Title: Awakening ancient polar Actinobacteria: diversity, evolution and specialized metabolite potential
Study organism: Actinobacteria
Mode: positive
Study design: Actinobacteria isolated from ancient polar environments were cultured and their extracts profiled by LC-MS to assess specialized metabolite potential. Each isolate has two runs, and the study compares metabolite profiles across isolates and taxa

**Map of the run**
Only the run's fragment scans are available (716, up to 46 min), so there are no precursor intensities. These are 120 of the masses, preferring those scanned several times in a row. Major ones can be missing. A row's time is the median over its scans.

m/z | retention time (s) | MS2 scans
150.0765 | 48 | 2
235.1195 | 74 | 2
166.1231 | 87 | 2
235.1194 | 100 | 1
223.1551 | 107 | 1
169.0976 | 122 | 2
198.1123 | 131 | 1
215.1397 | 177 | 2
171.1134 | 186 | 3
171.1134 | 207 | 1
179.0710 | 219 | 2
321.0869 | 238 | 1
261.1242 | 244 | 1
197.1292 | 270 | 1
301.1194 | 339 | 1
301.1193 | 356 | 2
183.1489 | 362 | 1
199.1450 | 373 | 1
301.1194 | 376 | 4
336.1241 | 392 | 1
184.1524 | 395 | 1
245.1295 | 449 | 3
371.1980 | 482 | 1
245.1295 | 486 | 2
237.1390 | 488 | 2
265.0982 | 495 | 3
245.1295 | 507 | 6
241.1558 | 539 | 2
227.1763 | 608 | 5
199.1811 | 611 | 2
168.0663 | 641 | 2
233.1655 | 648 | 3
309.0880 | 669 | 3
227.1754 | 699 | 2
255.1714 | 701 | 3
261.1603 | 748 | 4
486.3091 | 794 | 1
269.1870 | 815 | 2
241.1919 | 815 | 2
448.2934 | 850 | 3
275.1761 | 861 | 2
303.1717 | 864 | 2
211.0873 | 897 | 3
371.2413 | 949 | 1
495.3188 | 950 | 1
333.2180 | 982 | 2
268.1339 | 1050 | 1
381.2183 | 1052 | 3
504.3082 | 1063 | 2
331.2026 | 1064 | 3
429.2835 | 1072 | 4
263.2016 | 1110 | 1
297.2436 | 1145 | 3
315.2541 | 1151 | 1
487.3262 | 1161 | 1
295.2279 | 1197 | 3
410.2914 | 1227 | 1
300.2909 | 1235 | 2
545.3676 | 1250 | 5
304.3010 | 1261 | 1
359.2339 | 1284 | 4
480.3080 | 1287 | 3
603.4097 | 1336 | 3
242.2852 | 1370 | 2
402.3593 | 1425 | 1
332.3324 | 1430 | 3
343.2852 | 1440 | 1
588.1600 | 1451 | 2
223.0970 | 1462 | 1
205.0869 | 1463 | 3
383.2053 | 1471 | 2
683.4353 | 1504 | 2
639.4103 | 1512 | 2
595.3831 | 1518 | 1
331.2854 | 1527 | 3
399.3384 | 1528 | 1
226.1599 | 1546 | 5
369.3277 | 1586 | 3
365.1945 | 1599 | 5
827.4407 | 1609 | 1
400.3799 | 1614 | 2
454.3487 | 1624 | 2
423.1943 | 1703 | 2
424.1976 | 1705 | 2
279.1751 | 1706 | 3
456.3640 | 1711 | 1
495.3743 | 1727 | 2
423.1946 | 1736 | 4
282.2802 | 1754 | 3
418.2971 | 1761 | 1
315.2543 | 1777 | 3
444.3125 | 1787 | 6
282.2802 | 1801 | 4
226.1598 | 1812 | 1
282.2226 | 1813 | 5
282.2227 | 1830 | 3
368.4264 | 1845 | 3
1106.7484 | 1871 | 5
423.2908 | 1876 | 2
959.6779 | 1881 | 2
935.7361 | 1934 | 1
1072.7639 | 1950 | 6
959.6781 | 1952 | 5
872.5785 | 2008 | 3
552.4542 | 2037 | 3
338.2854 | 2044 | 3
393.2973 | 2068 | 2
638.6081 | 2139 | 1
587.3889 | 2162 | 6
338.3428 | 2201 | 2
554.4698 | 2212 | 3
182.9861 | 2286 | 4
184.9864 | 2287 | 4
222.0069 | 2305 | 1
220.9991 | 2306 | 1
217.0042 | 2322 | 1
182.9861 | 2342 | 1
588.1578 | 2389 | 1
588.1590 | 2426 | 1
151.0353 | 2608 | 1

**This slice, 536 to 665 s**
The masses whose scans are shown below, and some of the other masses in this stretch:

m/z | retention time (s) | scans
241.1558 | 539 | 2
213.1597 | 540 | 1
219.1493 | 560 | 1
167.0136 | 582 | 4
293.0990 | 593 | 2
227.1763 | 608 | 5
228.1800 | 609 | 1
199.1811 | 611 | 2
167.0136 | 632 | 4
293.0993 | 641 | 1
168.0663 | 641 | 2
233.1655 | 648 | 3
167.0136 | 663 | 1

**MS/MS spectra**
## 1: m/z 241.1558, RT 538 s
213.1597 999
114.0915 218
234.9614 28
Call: Tentative composition C12H21N2O3+. Estimated probability 0.68. Likely class: Carboxylic acids and derivatives.
Peaks: 114.0915 C6H12NO+; 213.1597 C11H21N2O2+

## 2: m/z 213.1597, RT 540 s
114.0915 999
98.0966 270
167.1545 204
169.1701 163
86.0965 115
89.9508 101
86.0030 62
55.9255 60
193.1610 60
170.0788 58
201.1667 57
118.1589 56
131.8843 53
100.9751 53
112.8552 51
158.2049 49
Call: Mass differences fit CO2 to 169.1701, CH2O2 to 167.1545. Candidate ion formulas, none certain: C11H21N2O2+ 0.29.

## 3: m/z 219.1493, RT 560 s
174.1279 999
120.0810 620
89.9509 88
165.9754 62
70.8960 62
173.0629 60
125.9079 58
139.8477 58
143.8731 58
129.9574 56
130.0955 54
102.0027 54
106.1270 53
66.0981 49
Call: Tentative composition C13H19N2O+. Estimated probability 0.88. Likely class: Carboxylic acids and derivatives. A better scan would help confirm this.
Candidates, with the chance of each: 3-benzyl-6,6-dimethylpiperazin-2-one, CC1(C)CNC(Cc2ccccc2)C(=O)N1 as [M+H]+, p=0.12; 2-[(2-hydroxy-2-phenylethyl)amino]-3-methylbutanamide, CC(C)C(NCC(O)c1ccccc1)C(N)=O as [M+H-H2O]+, p=0.03; not listed, p=0.85
Peaks: 120.0810 C8H10N+; 174.1279 C12H16N+

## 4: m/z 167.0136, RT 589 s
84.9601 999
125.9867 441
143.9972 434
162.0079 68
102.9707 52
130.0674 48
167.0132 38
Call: Reads as inorganic or metal-containing ion. Estimated probability 0.80.

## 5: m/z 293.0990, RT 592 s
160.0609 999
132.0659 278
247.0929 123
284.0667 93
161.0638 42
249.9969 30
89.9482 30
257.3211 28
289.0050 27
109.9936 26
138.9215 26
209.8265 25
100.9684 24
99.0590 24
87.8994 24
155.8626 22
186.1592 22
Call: Tentative composition C10H17N2O8+. The call may need more than this one scan. Estimated probability 0.67.
Candidates for C10H16N2O8 [M+H]+, with the chance of each: EDTA, O=C(O)CN(CCN(CC(=O)O)CC(=O)O)CC(=O)O, p=0.48; not listed, p=0.52
Peaks: 132.0659 C5H10NO3+; 160.0609 C6H10NO4+; 247.0929 C9H15N2O6+

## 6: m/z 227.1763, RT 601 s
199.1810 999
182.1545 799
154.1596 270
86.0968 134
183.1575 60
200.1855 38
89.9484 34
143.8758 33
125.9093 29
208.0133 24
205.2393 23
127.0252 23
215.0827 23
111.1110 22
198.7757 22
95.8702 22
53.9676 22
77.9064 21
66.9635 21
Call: C12H23N2O2+; most likely C12H22N2O2 as [M+H]+. No structure assigned. Estimated probability 0.98. Likely class: Carboxylic acids and derivatives.
Candidates for C12H22N2O2 [M+H]+, with the chance of each: Cyclo(L-leucyl-leucyl), CC(C)CC1NC(=O)C(CC(C)C)NC1=O, p=0.28; Cyclo-(Leu-Ile), CCC(C)C1N=C(O)C(CC(C)C)N=C1O, p=0.14; cyclo(L-isoleucyl-isoleucyl), CCC(C)C1NC(=O)C(C(C)CC)NC1=O, p=0.07; not listed, p=0.51
Peaks: 86.0968 C5H12N+; 154.1596 C10H20N+; 182.1545 C11H20NO+; 199.1810 C11H23N2O+

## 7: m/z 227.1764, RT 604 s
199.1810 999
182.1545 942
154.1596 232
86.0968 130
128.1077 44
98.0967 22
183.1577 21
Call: C12H23N2O2+; most likely C12H22N2O2 as [M+H]+. No structure assigned. Estimated probability 0.99. Likely class: Carboxylic acids and derivatives.
Candidates for C12H22N2O2 [M+H]+, with the chance of each: Cyclo(L-leucyl-leucyl), CC(C)CC1NC(=O)C(CC(C)C)NC1=O, p=0.28; Cyclo-(Leu-Ile), CCC(C)C1N=C(O)C(CC(C)C)N=C1O, p=0.14; cyclo(L-isoleucyl-isoleucyl), CCC(C)C1NC(=O)C(C(C)CC)NC1=O, p=0.07; not listed, p=0.51
Peaks: 86.0968 C5H12N+; 128.1077 C7H14NO+; 154.1596 C10H20N+; 182.1545 C11H20NO+; 199.1810 C11H23N2O+

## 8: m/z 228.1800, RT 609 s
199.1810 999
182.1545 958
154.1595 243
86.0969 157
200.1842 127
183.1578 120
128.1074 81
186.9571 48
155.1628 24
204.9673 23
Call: C12H23N2O2+; most likely C12H22N2O2 as [M+H]+. No structure assigned. Estimated probability 0.92. Likely class: Carboxylic acids and derivatives. The selected precursor is its M+1 isotope peak.

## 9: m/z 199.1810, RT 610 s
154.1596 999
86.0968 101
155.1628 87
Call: Tentative composition C11H23N2O+. Estimated probability 0.71. Likely class: Carboxylic acids and derivatives. A better scan would help confirm this.
Peaks: 86.0968 C5H12N+; 154.1596 C10H20N+

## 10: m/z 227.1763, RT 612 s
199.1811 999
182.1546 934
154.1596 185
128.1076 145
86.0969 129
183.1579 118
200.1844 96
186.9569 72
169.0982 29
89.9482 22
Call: C12H23N2O2+; most likely C12H22N2O2 as [M+H]+. No structure assigned. Estimated probability 0.98. Likely class: Carboxylic acids and derivatives.
Candidates for C12H22N2O2 [M+H]+, with the chance of each: Cyclo(L-leucyl-leucyl), CC(C)CC1NC(=O)C(CC(C)C)NC1=O, p=0.28; Cyclo-(Leu-Ile), CCC(C)C1N=C(O)C(CC(C)C)N=C1O, p=0.14; cyclo(L-isoleucyl-isoleucyl), CCC(C)C1NC(=O)C(C(C)CC)NC1=O, p=0.07; not listed, p=0.51
Peaks: 86.0969 C5H12N+; 128.1076 C7H14NO+; 154.1596 C10H20N+; 182.1546 C11H20NO+; 199.1811 C11H23N2O+

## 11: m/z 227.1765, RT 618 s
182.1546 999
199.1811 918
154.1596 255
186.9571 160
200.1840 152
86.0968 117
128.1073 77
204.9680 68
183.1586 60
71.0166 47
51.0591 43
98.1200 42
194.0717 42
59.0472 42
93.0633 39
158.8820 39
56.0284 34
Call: C12H23N2O2+; most likely C12H22N2O2 as [M+H]+. No structure assigned. Estimated probability 0.97. Likely class: Carboxylic acids and derivatives.
Candidates for C12H22N2O2 [M+H]+, with the chance of each: Cyclo(L-leucyl-leucyl), CC(C)CC1NC(=O)C(CC(C)C)NC1=O, p=0.28; Cyclo-(Leu-Ile), CCC(C)C1N=C(O)C(CC(C)C)N=C1O, p=0.14; cyclo(L-isoleucyl-isoleucyl), CCC(C)C1NC(=O)C(C(C)CC)NC1=O, p=0.07; not listed, p=0.51
Peaks: 86.0968 C5H12N+; 128.1073 C7H14NO+; 154.1596 C10H20N+; 182.1546 C11H20NO+; 199.1811 C11H23N2O+

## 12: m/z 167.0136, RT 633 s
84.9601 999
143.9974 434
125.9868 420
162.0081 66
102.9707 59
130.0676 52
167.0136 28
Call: Reads as inorganic or metal-containing ion. Estimated probability 0.80.

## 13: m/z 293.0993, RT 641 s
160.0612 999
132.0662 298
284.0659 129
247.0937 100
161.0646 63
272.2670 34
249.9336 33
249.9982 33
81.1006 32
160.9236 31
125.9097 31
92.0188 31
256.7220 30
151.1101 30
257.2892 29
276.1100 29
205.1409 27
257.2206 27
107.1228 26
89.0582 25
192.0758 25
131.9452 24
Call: Tentative composition C10H17N2O8+. The call may need more than this one scan. Estimated probability 0.62.
Candidates for C10H16N2O8 [M+H]+, with the chance of each: EDTA, O=C(O)CN(CCN(CC(=O)O)CC(=O)O)CC(=O)O, p=0.42; not listed, p=0.58
Peaks: 132.0662 C5H10NO3+; 160.0612 C6H10NO4+; 247.0937 C9H15N2O6+

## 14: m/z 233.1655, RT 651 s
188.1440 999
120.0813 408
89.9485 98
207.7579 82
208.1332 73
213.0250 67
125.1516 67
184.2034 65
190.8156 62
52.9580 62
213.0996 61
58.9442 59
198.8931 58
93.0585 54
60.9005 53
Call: Tentative composition C14H21N2O+. Estimated probability 0.68.
Peaks: 120.0813 C8H10N+; 188.1440 C13H18N+

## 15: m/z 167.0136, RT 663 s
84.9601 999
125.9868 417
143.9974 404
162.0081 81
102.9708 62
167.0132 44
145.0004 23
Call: Reads as inorganic or metal-containing ion. Estimated probability 0.80.

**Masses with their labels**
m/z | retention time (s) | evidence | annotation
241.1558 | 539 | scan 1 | tentatively C12H21N2O3+
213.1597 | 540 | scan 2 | unknown
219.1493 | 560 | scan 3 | tentatively C13H19N2O+
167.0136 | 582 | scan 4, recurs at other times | probably an inorganic or metal-containing ion (perhaps background, or a peak's tail)
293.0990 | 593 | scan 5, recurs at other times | tentatively C10H17N2O8+ (perhaps background, or a peak's tail)
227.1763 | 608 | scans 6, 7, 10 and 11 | probably C12H22N2O2 [M+H]+
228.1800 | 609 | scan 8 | perhaps an isotope peak of C12H23N2O2+
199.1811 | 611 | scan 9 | tentatively C11H23N2O+
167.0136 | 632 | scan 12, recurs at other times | probably an inorganic or metal-containing ion (perhaps background, or a peak's tail)
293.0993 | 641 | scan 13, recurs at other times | tentatively C10H17N2O8+ (perhaps background, or a peak's tail)
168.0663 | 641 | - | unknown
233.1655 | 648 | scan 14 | tentatively C14H21N2O+
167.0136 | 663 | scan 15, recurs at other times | probably an inorganic or metal-containing ion (perhaps background, or a peak's tail)